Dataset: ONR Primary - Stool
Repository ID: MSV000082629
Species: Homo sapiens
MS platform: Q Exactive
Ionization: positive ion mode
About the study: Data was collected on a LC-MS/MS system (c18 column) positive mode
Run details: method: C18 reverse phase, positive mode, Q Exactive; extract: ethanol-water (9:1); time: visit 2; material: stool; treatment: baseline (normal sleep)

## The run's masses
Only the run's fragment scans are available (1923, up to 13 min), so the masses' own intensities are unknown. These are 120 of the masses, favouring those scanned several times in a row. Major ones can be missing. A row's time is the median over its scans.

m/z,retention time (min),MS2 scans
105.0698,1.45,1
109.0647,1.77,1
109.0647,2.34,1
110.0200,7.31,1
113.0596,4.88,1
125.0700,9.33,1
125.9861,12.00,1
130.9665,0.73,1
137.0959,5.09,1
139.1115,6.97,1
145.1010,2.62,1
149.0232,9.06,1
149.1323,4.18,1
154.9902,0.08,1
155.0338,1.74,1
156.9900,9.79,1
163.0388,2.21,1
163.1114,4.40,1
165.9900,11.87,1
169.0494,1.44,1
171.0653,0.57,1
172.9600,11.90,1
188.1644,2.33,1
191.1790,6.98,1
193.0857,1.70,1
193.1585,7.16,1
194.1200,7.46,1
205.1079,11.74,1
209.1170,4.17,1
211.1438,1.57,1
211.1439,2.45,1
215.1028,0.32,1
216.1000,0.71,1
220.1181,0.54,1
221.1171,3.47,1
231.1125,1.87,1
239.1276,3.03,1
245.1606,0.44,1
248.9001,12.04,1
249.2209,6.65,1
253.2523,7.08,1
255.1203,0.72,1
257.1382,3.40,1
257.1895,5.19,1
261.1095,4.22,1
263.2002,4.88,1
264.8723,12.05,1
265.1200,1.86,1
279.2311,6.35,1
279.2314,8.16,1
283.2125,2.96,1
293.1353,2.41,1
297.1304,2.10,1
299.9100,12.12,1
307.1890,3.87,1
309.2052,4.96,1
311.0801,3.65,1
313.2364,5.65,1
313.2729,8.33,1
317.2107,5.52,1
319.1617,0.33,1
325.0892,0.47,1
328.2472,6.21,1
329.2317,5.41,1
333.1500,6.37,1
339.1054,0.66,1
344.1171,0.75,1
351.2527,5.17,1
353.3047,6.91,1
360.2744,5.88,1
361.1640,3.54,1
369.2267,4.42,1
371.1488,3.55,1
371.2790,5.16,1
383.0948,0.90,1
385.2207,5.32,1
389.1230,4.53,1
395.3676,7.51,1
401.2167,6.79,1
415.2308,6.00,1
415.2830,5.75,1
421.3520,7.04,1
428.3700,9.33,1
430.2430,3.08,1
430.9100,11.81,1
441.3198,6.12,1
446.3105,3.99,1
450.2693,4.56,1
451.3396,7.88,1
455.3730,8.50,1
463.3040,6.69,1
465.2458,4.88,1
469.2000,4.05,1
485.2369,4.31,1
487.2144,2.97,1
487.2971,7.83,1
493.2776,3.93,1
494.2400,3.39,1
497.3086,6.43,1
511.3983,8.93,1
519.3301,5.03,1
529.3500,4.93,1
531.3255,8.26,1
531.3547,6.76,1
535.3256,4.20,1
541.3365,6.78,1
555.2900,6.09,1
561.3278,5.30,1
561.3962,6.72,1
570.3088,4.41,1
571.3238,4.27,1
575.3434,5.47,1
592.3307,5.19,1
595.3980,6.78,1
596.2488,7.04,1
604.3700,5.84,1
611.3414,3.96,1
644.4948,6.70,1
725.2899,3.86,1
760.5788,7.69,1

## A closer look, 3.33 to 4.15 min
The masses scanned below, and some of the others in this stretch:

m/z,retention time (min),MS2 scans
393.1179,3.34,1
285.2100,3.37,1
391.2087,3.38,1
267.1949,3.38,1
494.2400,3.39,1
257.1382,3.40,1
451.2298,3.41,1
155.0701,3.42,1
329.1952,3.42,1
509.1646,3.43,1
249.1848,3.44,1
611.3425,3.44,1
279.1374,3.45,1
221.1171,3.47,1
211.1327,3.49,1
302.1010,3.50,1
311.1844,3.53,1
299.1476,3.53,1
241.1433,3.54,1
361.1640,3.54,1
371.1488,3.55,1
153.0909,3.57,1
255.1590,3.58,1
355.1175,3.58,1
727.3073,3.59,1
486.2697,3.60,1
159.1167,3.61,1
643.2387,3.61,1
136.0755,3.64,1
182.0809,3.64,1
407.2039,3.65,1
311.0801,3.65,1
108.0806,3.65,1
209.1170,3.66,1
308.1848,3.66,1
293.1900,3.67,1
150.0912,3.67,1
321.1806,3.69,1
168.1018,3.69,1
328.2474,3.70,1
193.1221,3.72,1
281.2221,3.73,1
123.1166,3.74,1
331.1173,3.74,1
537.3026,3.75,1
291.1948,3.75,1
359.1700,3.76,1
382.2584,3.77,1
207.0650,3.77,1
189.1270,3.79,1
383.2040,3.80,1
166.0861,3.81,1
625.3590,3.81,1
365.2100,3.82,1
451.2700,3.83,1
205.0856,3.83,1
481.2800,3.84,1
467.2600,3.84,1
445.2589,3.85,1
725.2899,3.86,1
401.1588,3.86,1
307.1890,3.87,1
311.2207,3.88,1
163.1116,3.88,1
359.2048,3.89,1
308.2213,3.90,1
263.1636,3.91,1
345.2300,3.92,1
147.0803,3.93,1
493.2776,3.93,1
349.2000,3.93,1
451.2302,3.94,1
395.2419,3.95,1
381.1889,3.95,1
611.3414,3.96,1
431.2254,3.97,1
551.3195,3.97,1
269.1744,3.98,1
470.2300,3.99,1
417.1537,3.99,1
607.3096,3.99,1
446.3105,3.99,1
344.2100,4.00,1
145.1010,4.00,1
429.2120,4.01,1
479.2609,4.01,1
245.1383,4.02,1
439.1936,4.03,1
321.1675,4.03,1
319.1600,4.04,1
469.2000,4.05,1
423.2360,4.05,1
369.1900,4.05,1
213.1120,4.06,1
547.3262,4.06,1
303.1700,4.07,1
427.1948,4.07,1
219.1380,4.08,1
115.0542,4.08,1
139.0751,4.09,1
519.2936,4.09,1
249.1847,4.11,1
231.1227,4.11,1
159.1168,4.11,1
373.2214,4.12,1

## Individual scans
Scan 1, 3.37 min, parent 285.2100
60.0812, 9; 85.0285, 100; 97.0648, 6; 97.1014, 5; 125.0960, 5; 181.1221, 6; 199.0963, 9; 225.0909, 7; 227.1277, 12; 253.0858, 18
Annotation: By mass alone: 97.1014 C7H13+, 85.0285 C4H5O2+, 60.0812 C3H10N+.

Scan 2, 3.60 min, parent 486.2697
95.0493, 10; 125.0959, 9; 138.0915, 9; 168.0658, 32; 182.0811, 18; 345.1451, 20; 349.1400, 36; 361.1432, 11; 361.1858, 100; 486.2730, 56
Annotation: By mass alone: 168.0658 C8H10NO3+, 138.0915 C8H12NO+, 125.0959 C8H13O+, 95.0493 C6H7O+.

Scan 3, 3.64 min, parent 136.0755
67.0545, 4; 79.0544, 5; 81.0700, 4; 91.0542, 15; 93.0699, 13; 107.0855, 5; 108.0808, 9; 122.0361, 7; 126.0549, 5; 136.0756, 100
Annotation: Composition C8H10NO+; not identified further.
Peak assignments: 136.0756 C8H10NO+ (precursor); 108.0808 C7H10N+ (loss of CO); 93.0699 C7H9+ (loss of HNCO); 91.0542 C7H7+ (loss of CH3NO); 81.0700 C6H9+ (loss of C2HNO); 79.0544 C6H7+ (loss of C2H3NO); 67.0545 C5H7+ (loss of C3H3NO)

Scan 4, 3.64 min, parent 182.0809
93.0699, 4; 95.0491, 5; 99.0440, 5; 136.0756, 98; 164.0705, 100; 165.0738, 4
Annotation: Composition C9H12NO3+; not identified further.
Peak assignments: 164.0705 C9H10NO2+ (loss of H2O); 136.0756 C8H10NO+ (loss of CH2O2); 99.0440 C5H7O2+ (loss of C4H5NO); 95.0491 C6H7O+ (loss of C3H5NO2); 93.0699 C7H9+ (loss of C2H3NO3)

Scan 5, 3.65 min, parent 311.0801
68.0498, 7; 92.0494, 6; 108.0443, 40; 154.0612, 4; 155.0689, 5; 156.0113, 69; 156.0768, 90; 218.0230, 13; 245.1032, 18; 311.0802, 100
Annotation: Neutral formula C12H14N4O4S ([M+H]+); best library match Sulfadimethoxine, SMILES COc1cc(NS(=O)(=O)c2ccc(N)cc2)nc(OC)n1. Alternative with the same formula: Sulfadoxine (COc1ncnc(NS(=O)(=O)c2ccc(N)cc2)c1OC). Class: Benzenoids > Benzene and substituted derivatives.
Peak assignments: 311.0802 C12H15N4O4S+ (precursor); 245.1032 C12H13N4O2+ (loss of H2O2S); 218.0230 C6H8N3O4S+ (loss of C6H7N); 156.0768 C6H10N3O2+ (loss of C6H5NO2S); 156.0113 C6H6NO2S+ (loss of C6H9N3O2); 154.0612 C6H8N3O2+ (loss of C6H7NO2S); 108.0443 C6H6NO+; 92.0494 C6H6N+

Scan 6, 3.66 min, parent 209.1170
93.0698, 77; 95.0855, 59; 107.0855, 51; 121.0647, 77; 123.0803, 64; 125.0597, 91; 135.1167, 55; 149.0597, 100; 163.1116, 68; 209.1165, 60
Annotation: Composition C12H17O3+; not identified further.
Peak assignments: 209.1165 C12H17O3+ (precursor); 163.1116 C11H15O+ (loss of CH2O2); 149.0597 C9H9O2+ (loss of C3H8O); 135.1167 C10H15+ (loss of C2H2O3); 125.0597 C7H9O2+ (loss of C5H8O); 123.0803 C8H11O+ (loss of C4H6O2); 121.0647 C8H9O+ (loss of C4H8O2); 107.0855 C8H11+ (loss of C4H6O3); 95.0855 C7H11+ (loss of C5H6O3); 93.0698 C7H9+ (loss of C5H8O3)

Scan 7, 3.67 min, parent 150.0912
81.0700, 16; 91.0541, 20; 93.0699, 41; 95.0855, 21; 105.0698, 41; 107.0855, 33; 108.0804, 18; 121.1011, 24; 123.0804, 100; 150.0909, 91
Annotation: Composition C9H12NO+; not identified further.
Peak assignments: 150.0909 C9H12NO+ (precursor); 123.0804 C8H11O+ (loss of HCN); 108.0804 C7H10N+ (loss of C2H2O); 107.0855 C8H11+ (loss of HNCO); 105.0698 C8H9+ (loss of CH3NO); 95.0855 C7H11+ (loss of C2HNO); 93.0699 C7H9+ (loss of C2H3NO); 91.0541 C7H7+ (loss of C2H5NO); 81.0700 C6H9+ (loss of C3H3NO)

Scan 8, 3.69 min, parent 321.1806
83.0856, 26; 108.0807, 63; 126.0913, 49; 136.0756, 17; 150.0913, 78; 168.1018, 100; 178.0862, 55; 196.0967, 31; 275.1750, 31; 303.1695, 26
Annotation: Composition C17H25N2O4+; not identified further.
Peak assignments: 303.1695 C17H23N2O3+ (loss of H2O); 275.1750 C16H23N2O2+ (loss of CH2O2); 196.0967 C10H14NO3+ (loss of C7H11NO); 178.0862 C10H12NO2+ (loss of C7H13NO2); 168.1018 C9H14NO2+ (loss of C8H11NO2); 150.0913 C9H12NO+ (loss of C8H13NO3); 136.0756 C8H10NO+ (loss of C9H15NO3); 126.0913 C7H12NO+ (loss of C10H13NO3); 108.0807 C7H10N+; 83.0856 C6H11+

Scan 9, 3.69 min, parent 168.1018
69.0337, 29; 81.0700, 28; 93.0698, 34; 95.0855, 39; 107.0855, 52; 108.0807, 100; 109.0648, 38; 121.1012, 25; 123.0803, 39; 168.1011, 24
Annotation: Composition C9H14NO2+; not identified further.
Peak assignments: 168.1011 C9H14NO2+ (precursor); 123.0803 C8H11O+ (loss of CH3NO); 109.0648 C7H9O+ (loss of C2H5NO); 108.0807 C7H10N+ (loss of C2H4O2); 107.0855 C8H11+ (loss of CH3NO2); 95.0855 C7H11+ (loss of C2H3NO2); 93.0698 C7H9+ (loss of C2H5NO2); 81.0700 C6H9+ (loss of C3H5NO2); 69.0337 C4H5O+ (loss of C5H9NO)

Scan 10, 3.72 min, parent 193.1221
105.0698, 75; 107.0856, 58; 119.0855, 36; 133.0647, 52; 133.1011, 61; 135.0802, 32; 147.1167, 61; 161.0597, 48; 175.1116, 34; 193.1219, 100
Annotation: Composition C12H17O2+; not identified further.
Peak assignments: 193.1219 C12H17O2+ (precursor); 175.1116 C12H15O+ (loss of H2O); 147.1167 C11H15+ (loss of CH2O2); 135.0802 C9H11O+ (loss of C3H6O); 133.1011 C10H13+ (loss of C2H4O2); 133.0647 C9H9O+ (loss of C3H8O); 119.0855 C9H11+ (loss of C3H6O2); 107.0856 C8H11+ (loss of C4H6O2); 105.0698 C8H9+ (loss of C4H8O2)

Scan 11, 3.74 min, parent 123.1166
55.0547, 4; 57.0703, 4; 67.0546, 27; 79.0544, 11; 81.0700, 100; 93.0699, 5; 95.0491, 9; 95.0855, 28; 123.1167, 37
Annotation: Composition C9H15+; not identified further.
Peak assignments: 123.1167 C9H15+ (precursor); 95.0855 C7H11+ (loss of C2H4); 93.0699 C7H9+ (loss of C2H6); 81.0700 C6H9+ (loss of C3H6); 79.0544 C6H7+ (loss of C3H8); 67.0546 C5H7+ (loss of C4H8); 57.0703 C4H9+ (loss of C5H6); 55.0547 C4H7+ (loss of C5H8)

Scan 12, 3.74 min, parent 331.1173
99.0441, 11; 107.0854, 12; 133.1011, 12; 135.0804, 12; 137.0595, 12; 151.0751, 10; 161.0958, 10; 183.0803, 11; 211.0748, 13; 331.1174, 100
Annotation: Ion formula probably C18H19O6+.
Peak assignments: 331.1174 C18H19O6+ (precursor); 211.0748 C14H11O2+ (loss of C4H8O4); 183.0803 C13H11O+ (loss of C5H8O5); 161.0958 C11H13O+ (loss of C7H6O5); 151.0751 C9H11O2+ (loss of C9H8O4); 137.0595 C8H9O2+ (loss of C10H10O4); 135.0804 C9H11O+ (loss of C9H8O5); 133.1011 C10H13+ (loss of C8H6O6); 107.0854 C8H11+; 99.0441 C5H7O2+

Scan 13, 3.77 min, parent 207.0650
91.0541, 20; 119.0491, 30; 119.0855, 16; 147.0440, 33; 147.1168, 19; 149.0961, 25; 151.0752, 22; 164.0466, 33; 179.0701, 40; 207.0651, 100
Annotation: Composition C11H11O4+; not identified further.
Peak assignments: 207.0651 C11H11O4+ (precursor); 179.0701 C10H11O3+ (loss of CO); 164.0466 C9H8O3+•; 151.0752 C9H11O2+ (loss of C2O2); 147.0440 C9H7O2+ (loss of C2H4O2); 119.0855 C9H11+ (loss of C2O4); 119.0491 C8H7O+ (loss of C3H4O3); 91.0541 C7H7+ (loss of C4H4O4)

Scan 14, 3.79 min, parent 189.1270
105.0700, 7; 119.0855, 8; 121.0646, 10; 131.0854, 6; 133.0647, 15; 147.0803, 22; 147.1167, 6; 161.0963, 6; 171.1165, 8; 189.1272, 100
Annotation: Composition C13H17O+; not identified further.
Peak assignments: 189.1272 C13H17O+ (precursor); 171.1165 C13H15+ (loss of H2O); 161.0963 C11H13O+ (loss of C2H4); 147.1167 C11H15+ (loss of C2H2O); 147.0803 C10H11O+ (loss of C3H6); 133.0647 C9H9O+ (loss of C4H8); 131.0854 C10H11+ (loss of C3H6O); 121.0646 C8H9O+ (loss of C5H8); 119.0855 C9H11+ (loss of C4H6O); 105.0700 C8H9+ (loss of C5H8O)

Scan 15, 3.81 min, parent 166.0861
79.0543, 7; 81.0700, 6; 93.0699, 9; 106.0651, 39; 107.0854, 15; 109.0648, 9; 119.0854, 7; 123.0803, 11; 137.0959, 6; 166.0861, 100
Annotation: Likely formula C9H11NO2 ([M+H]+, ion C9H12NO2+).
Peak assignments: 166.0861 C9H12NO2+ (precursor); 123.0803 C8H11O+ (loss of HNCO); 109.0648 C7H9O+ (loss of C2H3NO); 107.0854 C8H11+ (loss of CHNO2); 106.0651 C7H8N+ (loss of C2H4O2); 93.0699 C7H9+ (loss of C2H3NO2); 81.0700 C6H9+ (loss of C3H3NO2); 79.0543 C6H7+ (loss of C3H5NO2)

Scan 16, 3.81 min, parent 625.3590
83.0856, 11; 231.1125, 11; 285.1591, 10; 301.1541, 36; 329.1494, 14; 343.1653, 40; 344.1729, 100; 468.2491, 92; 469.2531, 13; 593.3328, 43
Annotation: Likely formula C34H48N4O7 ([M+H]+, ion C34H49N4O7+). Likely class: Tetrapyrroles and derivatives.
Peak assignments: 593.3328 C33H45N4O6+ (loss of CH4O); 468.2491 C26H34N3O5+ (loss of C8H15NO2); 344.1729 C19H24N2O4+•; 343.1653 C19H23N2O4+; 329.1494 C18H21N2O4+; 301.1541 C17H21N2O3+; 285.1591 C17H21N2O2+; 231.1125 C13H15N2O2+; 83.0856 C6H11+

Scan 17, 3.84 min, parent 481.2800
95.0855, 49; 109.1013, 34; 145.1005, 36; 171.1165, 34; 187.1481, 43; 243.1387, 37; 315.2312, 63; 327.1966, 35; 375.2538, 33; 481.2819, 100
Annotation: Ion formula probably C26H41O8+.
Peak assignments: 481.2819 C26H41O8+ (precursor); 375.2538 C23H35O4+ (loss of C3H6O4); 315.2312 C21H31O2+ (loss of C5H10O6); 243.1387 C16H19O2+; 187.1481 C14H19+; 171.1165 C13H15+; 145.1005 C11H13+; 109.1013 C8H13+; 95.0855 C7H11+

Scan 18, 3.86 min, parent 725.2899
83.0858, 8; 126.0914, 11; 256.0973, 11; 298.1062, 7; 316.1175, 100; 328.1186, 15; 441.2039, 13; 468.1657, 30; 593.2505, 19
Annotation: By mass alone: 126.0914 C7H12NO+, 83.0858 C6H11+.

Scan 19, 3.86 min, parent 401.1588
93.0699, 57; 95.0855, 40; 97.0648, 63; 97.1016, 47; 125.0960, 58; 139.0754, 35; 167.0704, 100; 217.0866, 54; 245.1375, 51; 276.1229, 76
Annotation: Likely formula C22H24O7 ([M+H]+, ion C22H25O7+).
Possible structures for C22H26O8 [M+H-H2O]+ (probability): syringaresinol, COc1cc(C2OCC3C(c4cc(OC)c(O)c(OC)c4)OCC23)cc(OC)c1O (0.10); other (0.90)
Peak assignments: 217.0866 C13H13O3+ (loss of C9H12O4); 167.0704 C9H11O3+; 139.0754 C8H11O2+; 125.0960 C8H13O+; 97.1016 C7H13+; 97.0648 C6H9O+; 95.0855 C7H11+; 93.0699 C7H9+

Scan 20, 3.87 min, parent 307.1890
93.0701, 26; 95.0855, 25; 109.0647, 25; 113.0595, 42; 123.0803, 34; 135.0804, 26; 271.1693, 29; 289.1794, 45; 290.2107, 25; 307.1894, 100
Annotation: Ion formula probably C18H27O4+. Another ion of the same compound would help confirm this.
Peak assignments: 307.1894 C18H27O4+ (precursor); 289.1794 C18H25O3+ (loss of H2O); 271.1693 C18H23O2+ (loss of 2 H2O); 135.0804 C9H11O+ (loss of C9H16O3); 123.0803 C8H11O+ (loss of C10H16O3); 113.0595 C6H9O2+ (loss of C12H18O2); 109.0647 C7H9O+ (loss of C11H18O3); 95.0855 C7H11+; 93.0701 C7H9+

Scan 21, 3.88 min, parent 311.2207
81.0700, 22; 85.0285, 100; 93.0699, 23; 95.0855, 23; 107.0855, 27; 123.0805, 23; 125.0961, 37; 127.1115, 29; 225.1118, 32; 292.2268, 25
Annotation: Formula only (level 4): ion C18H31O4+; adduct uncertain.
Peak assignments: 225.1118 C12H17O4+ (loss of C6H14); 127.1115 C8H15O+ (loss of C10H16O3); 125.0961 C8H13O+ (loss of C10H18O3); 123.0805 C8H11O+ (loss of C10H20O3); 107.0855 C8H11+; 95.0855 C7H11+; 93.0699 C7H9+; 85.0285 C4H5O2+; 81.0700 C6H9+

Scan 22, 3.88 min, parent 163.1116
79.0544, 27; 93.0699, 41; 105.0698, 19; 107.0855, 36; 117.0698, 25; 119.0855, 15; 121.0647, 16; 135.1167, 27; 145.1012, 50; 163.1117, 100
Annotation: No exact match. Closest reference: Dihydrojasmonic Acid, CCCCCC1C(=O)CCC1CC(=O)O ([M+H-2H2O]+ 177.1274), shifted by -14.0157 (-CH2). 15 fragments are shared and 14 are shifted. Ion formula C11H15O+. Treat the relationship as a lead only.
Peak assignments: 163.1117 C11H15O+ (precursor); 145.1012 C11H13+ (loss of H2O); 135.1167 C10H15+ (loss of CO); 121.0647 C8H9O+ (loss of C3H6); 119.0855 C9H11+ (loss of C2H4O); 117.0698 C9H9+ (loss of C2H6O); 107.0855 C8H11+ (loss of C3H4O); 105.0698 C8H9+ (loss of C3H6O); 93.0699 C7H9+ (loss of C4H6O); 79.0544 C6H7+ (loss of C5H8O)

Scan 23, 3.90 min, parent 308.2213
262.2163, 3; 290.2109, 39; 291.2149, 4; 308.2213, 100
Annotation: Likely formula C18H29NO3 ([M+H]+, ion C18H30NO3+).
Possible structures for C18H29NO3 [M+H]+ (probability): 1-hydroxy-12-(5-hydroxy-6-methylpyridin-2-yl)dodecan-6-one, Cc1nc(CCCCCCC(=O)CCCCCO)ccc1O (0.06); 12-(4-hydroxyanilino)dodecanoic acid, O=C(O)CCCCCCCCCCCNc1ccc(O)cc1 (0.04); O=C(O)CC1(CN2CC3(CCCCC3)CC2=O)CCCCC1 (0.03); other (0.87)
Peak assignments: 308.2213 C18H30NO3+ (precursor); 290.2109 C18H28NO2+ (loss of H2O); 262.2163 C17H28NO+ (loss of CH2O2)

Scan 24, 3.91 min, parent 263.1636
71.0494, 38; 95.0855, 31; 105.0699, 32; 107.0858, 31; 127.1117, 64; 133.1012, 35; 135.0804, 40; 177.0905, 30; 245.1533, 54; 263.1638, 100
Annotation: Composition C16H23O3+; not identified further.
Peak assignments: 263.1638 C16H23O3+ (precursor); 245.1533 C16H21O2+ (loss of H2O); 177.0905 C11H13O2+ (loss of C5H10O); 135.0804 C9H11O+ (loss of C7H12O2); 133.1012 C10H13+ (loss of C6H10O3); 127.1117 C8H15O+ (loss of C8H8O2); 107.0858 C8H11+ (loss of C8H12O3); 105.0699 C8H9+ (loss of C8H14O3); 95.0855 C7H11+ (loss of C9H12O3); 71.0494 C4H7O+ (loss of C12H16O2)

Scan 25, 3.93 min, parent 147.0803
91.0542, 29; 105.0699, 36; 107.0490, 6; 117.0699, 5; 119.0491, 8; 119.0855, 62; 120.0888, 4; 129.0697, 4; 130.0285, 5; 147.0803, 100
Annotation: Composition C10H11O+; not identified further. Likely class: Benzene and substituted derivatives.
Peak assignments: 147.0803 C10H11O+ (precursor); 129.0697 C10H9+ (loss of H2O); 119.0855 C9H11+ (loss of CO); 119.0491 C8H7O+ (loss of C2H4); 117.0699 C9H9+ (loss of CH2O); 107.0490 C7H7O+ (loss of C3H4); 105.0699 C8H9+ (loss of C2H2O); 91.0542 C7H7+ (loss of C3H4O)

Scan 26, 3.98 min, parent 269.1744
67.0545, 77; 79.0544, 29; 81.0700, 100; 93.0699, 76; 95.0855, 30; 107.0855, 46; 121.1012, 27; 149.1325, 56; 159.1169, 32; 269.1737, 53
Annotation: Composition C15H25O4+; not identified further.
Peak assignments: 269.1737 C15H25O4+ (precursor); 159.1169 C12H15+; 149.1325 C11H17+ (loss of C4H8O4); 107.0855 C8H11+ (loss of C7H14O4); 95.0855 C7H11+ (loss of C8H14O4); 93.0699 C7H9+ (loss of C8H16O4); 81.0700 C6H9+ (loss of C9H16O4); 79.0544 C6H7+ (loss of C9H18O4); 67.0545 C5H7+

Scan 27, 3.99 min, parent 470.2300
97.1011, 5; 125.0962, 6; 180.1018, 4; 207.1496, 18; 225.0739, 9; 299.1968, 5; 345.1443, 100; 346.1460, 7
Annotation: By mass alone: 125.0962 C8H13O+, 97.1011 C7H13+.

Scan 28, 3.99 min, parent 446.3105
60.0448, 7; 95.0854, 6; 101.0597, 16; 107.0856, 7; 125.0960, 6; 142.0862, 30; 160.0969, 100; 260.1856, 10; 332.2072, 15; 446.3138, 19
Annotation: Ion formula probably C23H44NO7+.
Possible structures for C23H43NO7 [M+H]+ (probability): CCC1CCC(C)C(OC2C(C)CC(C)C(OC3OCC(C)(O)C(NC)C3O)C2O)O1 (0.18); other (0.82)
Peak assignments: 446.3138 C23H44NO7+ (precursor); 332.2072 C16H30NO6+ (loss of C7H14O); 260.1856 C13H26NO4+ (loss of C10H18O3); 160.0969 C7H14NO3+; 142.0862 C7H12NO2+; 125.0960 C8H13O+; 107.0856 C8H11+; 101.0597 C5H9O2+; 95.0854 C7H11+; 60.0448 C2H6NO+

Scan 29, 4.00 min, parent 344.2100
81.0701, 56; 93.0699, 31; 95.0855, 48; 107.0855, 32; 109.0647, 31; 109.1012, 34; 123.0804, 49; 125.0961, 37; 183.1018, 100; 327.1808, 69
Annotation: By mass alone: 125.0961 C8H13O+, 123.0804 C8H11O+, 109.1012 C8H13+, 109.0647 C7H9O+, 107.0855 C8H11+, 95.0855 C7H11+, 93.0699 C7H9+, 81.0701 C6H9+.

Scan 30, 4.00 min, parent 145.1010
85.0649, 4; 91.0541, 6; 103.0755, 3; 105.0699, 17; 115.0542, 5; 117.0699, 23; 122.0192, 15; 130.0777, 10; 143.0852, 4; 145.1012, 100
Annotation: Composition C11H13+; not identified further.
Possible structures for C11H14O [M+H-H2O]+ (probability): 4-methyl-1,2,3,4-tetrahydronaphthalen-1-ol, CC1CCC(O)c2ccccc21 (0.04); 1-methyl-3,4-dihydro-2H-naphthalen-1-ol, CC1(O)CCCc2ccccc21 (0.04); 2,2-dimethyl-1,3-dihydroinden-1-ol, CC1(C)Cc2ccccc2C1O (0.03); other (0.89)
Peak assignments: 145.1012 C11H13+ (precursor); 130.0777 C10H10+•; 117.0699 C9H9+ (loss of C2H4); 115.0542 C9H7+ (loss of C2H6); 105.0699 C8H9+ (loss of C3H4); 91.0541 C7H7+ (loss of C4H6)

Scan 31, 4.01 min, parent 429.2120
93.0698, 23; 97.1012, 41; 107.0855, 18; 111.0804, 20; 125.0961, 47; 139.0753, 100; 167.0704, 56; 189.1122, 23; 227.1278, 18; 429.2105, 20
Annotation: Composition C21H33O9+; not identified further.
Peak assignments: 429.2105 C21H33O9+ (precursor); 227.1278 C12H19O4+; 189.1122 C9H17O4+; 167.0704 C9H11O3+; 139.0753 C8H11O2+; 125.0961 C8H13O+; 111.0804 C7H11O+; 107.0855 C8H11+; 97.1012 C7H13+; 93.0698 C7H9+

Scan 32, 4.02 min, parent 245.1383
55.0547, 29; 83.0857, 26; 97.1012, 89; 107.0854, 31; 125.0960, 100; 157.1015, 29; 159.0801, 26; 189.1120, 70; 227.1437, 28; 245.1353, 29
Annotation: Composition C12H21O5+; not identified further. Another ion of the same compound would help confirm this.
Peak assignments: 189.1120 C9H17O4+ (loss of C3H4O); 159.0801 C11H11O+; 125.0960 C8H13O+ (loss of C4H8O4); 107.0854 C8H11+ (loss of C4H10O5); 97.1012 C7H13+ (loss of C5H8O5); 83.0857 C6H11+ (loss of C6H10O5); 55.0547 C4H7+ (loss of C8H14O5)

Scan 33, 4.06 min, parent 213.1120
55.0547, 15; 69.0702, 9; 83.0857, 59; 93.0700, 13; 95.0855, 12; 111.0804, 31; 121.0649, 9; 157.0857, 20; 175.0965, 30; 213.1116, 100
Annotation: Composition C11H17O4+; not identified further.
Peak assignments: 213.1116 C11H17O4+ (precursor); 175.0965 C8H15O4+ (loss of C3H2); 157.0857 C8H13O3+ (loss of C3H4O); 121.0649 C8H9O+ (loss of C3H8O3); 111.0804 C7H11O+ (loss of C4H6O3); 95.0855 C7H11+ (loss of C4H6O4); 93.0700 C7H9+ (loss of C4H8O4); 83.0857 C6H11+ (loss of C5H6O4); 69.0702 C5H9+ (loss of C6H8O4); 55.0547 C4H7+ (loss of C7H10O4)

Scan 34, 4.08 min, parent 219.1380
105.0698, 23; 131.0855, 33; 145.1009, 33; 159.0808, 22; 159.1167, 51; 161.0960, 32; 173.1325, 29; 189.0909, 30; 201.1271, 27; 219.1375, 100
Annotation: Composition C14H19O2+; not identified further.
Peak assignments: 219.1375 C14H19O2+ (precursor); 201.1271 C14H17O+ (loss of H2O); 189.0909 C12H13O2+ (loss of C2H6); 173.1325 C13H17+ (loss of CH2O2); 161.0960 C11H13O+ (loss of C3H6O); 159.1167 C12H15+ (loss of C2H4O2); 159.0808 C11H11O+ (loss of C3H8O); 145.1009 C11H13+ (loss of C3H6O2); 131.0855 C10H11+ (loss of C4H8O2); 105.0698 C8H9+ (loss of C6H10O2)

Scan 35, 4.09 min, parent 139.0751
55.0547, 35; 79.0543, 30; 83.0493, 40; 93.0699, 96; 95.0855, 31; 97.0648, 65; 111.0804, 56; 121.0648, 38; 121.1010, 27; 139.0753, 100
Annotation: Composition C8H11O2+; not identified further.
Peak assignments: 139.0753 C8H11O2+ (precursor); 121.0648 C8H9O+ (loss of H2O); 111.0804 C7H11O+ (loss of CO); 97.0648 C6H9O+ (loss of C2H2O); 95.0855 C7H11+ (loss of CO2); 93.0699 C7H9+ (loss of CH2O2); 83.0493 C5H7O+ (loss of C3H4O); 79.0543 C6H7+ (loss of C2H4O2); 55.0547 C4H7+ (loss of C4H4O2)

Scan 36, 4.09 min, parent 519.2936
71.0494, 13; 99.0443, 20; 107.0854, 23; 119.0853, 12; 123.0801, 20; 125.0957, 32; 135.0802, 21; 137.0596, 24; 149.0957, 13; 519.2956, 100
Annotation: Likely formula C27H44O8 ([M+Na]+, ion C27H44NaO8+).
Possible structures for C27H44O8 [M+Na]+ (probability): muristerone a, CC(C)CCC(O)C(C)(O)C1CCC2(O)C3=CC(=O)C4(O)CC(O)C(O)CC4(C)C3C(O)CC12C (0.07); CC(C)(O)CCC(O)C(C)(O)C1CCC2(O)C3=CC(=O)C4(O)CC(O)C(O)CC4(C)C3CCC12C (0.06); Turkesterone, CC(C)(O)CCC(O)C(C)(O)C1CCC2(O)C3=CC(=O)C4CC(O)C(O)CC4(C)C3C(O)CC12C (0.06); other (0.81)
Peak assignments: 519.2956 C27H44NaO8+ (precursor); 149.0957 C10H13O+; 137.0596 C8H9O2+; 135.0802 C9H11O+; 125.0957 C8H13O+; 123.0801 C8H11O+; 119.0853 C9H11+; 107.0854 C8H11+; 99.0443 C5H7O2+; 71.0494 C4H7O+

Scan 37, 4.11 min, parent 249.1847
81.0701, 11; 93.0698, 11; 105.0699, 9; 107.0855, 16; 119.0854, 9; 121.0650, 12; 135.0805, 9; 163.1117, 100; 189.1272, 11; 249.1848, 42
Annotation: Composition C16H25O2+; not identified further.
Peak assignments: 249.1848 C16H25O2+ (precursor); 189.1272 C13H17O+ (loss of C3H8O); 163.1117 C11H15O+ (loss of C5H10O); 135.0805 C9H11O+ (loss of C7H14O); 121.0650 C8H9O+ (loss of C8H16O); 119.0854 C9H11+ (loss of C7H14O2); 107.0855 C8H11+ (loss of C8H14O2); 105.0699 C8H9+ (loss of C8H16O2); 93.0698 C7H9+ (loss of C9H16O2); 81.0701 C6H9+ (loss of C10H16O2)

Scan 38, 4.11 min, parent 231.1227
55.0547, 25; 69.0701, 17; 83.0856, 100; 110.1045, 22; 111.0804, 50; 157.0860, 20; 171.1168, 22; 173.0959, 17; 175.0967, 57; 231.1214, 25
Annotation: Composition C11H19O5+; not identified further.
Possible structures for C11H18O5 [M+H]+ (probability): 8-(oxiran-2-ylmethoxy)-8-oxooctanoic acid, O=C(O)CCCCCCC(=O)OCC1CO1 (0.17); other (0.83)
Peak assignments: 231.1214 C11H19O5+ (precursor); 175.0967 C8H15O4+ (loss of C3H4O); 157.0860 C8H13O3+ (loss of C3H6O2); 111.0804 C7H11O+ (loss of C4H8O4); 83.0856 C6H11+ (loss of C5H8O5); 69.0701 C5H9+ (loss of C6H10O5); 55.0547 C4H7+ (loss of C7H12O5)

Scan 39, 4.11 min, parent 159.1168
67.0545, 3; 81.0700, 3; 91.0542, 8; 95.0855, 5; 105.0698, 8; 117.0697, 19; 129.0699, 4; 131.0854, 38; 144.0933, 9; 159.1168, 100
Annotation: Composition C12H15+; not identified further.
Peak assignments: 159.1168 C12H15+ (precursor); 144.0933 C11H12+•; 131.0854 C10H11+ (loss of C2H4); 129.0699 C10H9+ (loss of C2H6); 117.0697 C9H9+ (loss of C3H6); 105.0698 C8H9+ (loss of C4H6); 95.0855 C7H11+ (loss of C5H4); 91.0542 C7H7+ (loss of C5H8); 81.0700 C6H9+ (loss of C6H6); 67.0545 C5H7+ (loss of C7H8)

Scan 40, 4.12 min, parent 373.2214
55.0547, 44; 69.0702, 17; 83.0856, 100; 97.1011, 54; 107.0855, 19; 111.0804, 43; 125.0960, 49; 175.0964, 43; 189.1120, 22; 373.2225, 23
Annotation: Ion formula probably C19H33O7+.
Peak assignments: 373.2225 C19H33O7+ (precursor); 189.1120 C9H17O4+ (loss of C10H16O3); 175.0964 C8H15O4+ (loss of C11H18O3); 125.0960 C8H13O+; 111.0804 C7H11O+; 107.0855 C8H11+; 97.1011 C7H13+; 83.0856 C6H11+; 69.0702 C5H9+; 55.0547 C4H7+

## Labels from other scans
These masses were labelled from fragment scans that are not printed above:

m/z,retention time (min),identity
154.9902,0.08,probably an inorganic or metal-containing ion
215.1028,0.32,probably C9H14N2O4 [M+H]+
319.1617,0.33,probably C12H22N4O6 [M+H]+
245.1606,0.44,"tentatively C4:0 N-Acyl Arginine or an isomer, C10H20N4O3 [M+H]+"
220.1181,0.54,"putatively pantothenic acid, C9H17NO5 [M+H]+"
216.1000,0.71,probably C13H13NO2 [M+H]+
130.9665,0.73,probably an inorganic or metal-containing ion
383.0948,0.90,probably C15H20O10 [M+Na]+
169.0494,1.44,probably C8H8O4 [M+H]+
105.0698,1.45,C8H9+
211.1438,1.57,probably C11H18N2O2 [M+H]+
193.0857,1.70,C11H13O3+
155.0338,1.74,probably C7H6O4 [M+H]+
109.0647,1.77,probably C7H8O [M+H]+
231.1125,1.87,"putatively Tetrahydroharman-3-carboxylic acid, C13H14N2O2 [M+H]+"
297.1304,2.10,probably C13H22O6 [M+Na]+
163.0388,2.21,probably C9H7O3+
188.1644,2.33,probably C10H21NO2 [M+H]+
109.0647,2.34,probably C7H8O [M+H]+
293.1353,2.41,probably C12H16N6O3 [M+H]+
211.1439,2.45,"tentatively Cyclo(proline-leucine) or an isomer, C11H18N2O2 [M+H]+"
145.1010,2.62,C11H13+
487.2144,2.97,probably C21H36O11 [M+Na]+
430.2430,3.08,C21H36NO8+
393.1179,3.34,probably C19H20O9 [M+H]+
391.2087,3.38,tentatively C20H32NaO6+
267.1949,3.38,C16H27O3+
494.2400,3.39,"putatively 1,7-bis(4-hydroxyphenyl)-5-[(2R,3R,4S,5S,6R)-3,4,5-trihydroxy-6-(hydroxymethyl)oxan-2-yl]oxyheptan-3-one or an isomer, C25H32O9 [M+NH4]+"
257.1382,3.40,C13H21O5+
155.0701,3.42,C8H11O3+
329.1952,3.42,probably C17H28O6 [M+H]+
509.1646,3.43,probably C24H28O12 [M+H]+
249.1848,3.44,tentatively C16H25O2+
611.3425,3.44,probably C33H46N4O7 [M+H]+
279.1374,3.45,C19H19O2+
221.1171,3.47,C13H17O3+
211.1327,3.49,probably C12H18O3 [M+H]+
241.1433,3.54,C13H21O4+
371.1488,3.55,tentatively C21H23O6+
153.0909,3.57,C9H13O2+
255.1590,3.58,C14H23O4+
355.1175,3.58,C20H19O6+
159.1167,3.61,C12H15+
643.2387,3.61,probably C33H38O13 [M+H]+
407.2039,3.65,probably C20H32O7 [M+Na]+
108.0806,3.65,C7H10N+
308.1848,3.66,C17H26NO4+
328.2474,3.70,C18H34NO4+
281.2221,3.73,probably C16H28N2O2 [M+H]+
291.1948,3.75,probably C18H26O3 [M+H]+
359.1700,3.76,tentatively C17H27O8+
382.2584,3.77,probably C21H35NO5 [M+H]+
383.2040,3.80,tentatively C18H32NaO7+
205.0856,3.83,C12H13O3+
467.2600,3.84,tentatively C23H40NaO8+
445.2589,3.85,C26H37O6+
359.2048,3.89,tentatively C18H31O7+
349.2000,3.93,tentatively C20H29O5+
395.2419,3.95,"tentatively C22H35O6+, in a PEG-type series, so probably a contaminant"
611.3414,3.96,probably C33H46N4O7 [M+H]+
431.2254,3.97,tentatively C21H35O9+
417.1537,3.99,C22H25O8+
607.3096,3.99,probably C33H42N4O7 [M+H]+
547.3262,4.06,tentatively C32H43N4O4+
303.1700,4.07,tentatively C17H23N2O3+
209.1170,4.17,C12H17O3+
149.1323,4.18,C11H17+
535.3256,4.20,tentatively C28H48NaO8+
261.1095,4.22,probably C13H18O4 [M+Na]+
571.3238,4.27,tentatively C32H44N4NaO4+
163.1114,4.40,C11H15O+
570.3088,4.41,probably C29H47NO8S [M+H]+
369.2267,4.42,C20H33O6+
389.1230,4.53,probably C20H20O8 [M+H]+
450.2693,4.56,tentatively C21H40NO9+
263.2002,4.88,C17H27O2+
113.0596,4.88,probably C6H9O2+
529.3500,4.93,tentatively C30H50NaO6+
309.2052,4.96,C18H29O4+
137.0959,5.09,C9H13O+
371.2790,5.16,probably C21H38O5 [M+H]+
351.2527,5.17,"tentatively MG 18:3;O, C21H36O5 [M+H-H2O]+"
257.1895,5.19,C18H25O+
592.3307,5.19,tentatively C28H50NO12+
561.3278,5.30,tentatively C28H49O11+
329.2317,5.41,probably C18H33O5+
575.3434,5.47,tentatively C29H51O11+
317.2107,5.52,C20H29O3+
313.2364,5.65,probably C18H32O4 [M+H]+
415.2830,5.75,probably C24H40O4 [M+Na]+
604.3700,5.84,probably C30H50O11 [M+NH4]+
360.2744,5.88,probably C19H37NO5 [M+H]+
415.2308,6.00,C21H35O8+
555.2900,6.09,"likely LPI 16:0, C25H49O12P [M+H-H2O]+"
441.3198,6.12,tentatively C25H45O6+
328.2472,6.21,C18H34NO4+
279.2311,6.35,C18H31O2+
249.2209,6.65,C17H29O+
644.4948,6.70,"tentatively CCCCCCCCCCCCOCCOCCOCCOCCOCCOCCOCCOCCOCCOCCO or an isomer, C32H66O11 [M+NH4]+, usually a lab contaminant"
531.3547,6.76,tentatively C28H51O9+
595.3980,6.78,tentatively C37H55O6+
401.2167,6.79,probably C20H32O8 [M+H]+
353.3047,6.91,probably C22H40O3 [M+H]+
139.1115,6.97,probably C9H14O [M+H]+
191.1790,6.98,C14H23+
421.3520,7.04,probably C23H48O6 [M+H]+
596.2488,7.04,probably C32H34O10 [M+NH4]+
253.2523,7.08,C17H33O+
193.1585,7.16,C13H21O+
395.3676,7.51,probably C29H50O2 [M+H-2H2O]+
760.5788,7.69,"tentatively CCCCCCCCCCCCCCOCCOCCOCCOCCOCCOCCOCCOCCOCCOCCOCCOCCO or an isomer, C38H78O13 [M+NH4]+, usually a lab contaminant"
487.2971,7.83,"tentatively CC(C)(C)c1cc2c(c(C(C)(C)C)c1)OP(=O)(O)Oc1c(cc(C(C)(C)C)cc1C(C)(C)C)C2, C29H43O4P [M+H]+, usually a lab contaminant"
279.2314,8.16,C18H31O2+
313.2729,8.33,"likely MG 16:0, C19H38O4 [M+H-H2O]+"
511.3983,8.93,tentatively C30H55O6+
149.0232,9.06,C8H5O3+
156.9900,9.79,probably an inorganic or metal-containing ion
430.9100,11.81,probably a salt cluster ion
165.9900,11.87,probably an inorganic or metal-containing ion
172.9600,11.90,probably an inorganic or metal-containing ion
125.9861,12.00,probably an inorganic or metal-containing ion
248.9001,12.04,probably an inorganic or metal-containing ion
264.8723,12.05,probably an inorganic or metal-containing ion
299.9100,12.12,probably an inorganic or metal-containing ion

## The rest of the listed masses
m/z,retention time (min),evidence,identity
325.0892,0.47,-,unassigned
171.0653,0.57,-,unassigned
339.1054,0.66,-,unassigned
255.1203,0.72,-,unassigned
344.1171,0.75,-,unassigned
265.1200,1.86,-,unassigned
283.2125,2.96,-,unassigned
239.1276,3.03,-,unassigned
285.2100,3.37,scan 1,unassigned
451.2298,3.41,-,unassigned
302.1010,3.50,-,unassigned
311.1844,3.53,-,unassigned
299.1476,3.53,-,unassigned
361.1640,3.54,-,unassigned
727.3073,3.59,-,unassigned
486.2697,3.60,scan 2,unassigned
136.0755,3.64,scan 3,C8H10NO+
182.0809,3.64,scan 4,C9H12NO3+
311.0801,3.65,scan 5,"putatively Sulfadimethoxine or an isomer, C12H14N4O4S [M+H]+, often an added standard"
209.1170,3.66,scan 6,C12H17O3+
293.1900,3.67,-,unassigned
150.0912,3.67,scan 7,C9H12NO+
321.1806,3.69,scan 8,C17H25N2O4+
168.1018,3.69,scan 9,C9H14NO2+
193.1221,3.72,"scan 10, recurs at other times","C12H17O2+ (perhaps background, or a peak's tail)"
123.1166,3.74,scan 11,C9H15+
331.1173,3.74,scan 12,tentatively C18H19O6+
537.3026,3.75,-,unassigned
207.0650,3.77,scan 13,C11H11O4+
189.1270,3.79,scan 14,C13H17O+
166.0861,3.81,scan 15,probably C9H11NO2 [M+H]+
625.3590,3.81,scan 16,probably C34H48N4O7 [M+H]+
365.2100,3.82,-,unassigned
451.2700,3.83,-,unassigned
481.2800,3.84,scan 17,tentatively C26H41O8+
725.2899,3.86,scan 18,unassigned
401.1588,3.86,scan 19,probably C22H24O7 [M+H]+
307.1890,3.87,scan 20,"tentatively C18H27O4+, in a PEG-type series, so probably a contaminant"
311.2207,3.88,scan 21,C18H31O4+
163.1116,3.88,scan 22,C11H15O+
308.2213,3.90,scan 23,probably C18H29NO3 [M+H]+
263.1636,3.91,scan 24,"C16H23O3+, in a PEG-type series, so probably a contaminant"
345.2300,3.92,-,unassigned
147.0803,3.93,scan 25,C10H11O+
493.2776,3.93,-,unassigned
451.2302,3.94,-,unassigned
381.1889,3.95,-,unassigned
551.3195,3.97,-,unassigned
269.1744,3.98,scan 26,C15H25O4+
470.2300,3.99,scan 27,unassigned
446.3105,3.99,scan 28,tentatively C23H44NO7+
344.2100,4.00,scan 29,unassigned
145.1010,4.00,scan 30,C11H13+
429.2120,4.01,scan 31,C21H33O9+
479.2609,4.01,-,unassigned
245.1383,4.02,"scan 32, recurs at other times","probably C12H21O5+ (perhaps background, or a peak's tail)"
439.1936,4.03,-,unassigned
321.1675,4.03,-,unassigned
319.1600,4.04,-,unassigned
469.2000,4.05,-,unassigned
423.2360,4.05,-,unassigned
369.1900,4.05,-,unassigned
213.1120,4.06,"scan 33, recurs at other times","C11H17O4+ (perhaps background, or a peak's tail)"
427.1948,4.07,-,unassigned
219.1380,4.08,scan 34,"C14H19O2+, in a PEG-type series, so probably a contaminant"
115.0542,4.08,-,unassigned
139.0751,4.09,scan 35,C8H11O2+
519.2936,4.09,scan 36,probably C27H44O8 [M+Na]+
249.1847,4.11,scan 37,C16H25O2+
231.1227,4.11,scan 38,C11H19O5+
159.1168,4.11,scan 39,C12H15+
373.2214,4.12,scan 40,tentatively C19H33O7+
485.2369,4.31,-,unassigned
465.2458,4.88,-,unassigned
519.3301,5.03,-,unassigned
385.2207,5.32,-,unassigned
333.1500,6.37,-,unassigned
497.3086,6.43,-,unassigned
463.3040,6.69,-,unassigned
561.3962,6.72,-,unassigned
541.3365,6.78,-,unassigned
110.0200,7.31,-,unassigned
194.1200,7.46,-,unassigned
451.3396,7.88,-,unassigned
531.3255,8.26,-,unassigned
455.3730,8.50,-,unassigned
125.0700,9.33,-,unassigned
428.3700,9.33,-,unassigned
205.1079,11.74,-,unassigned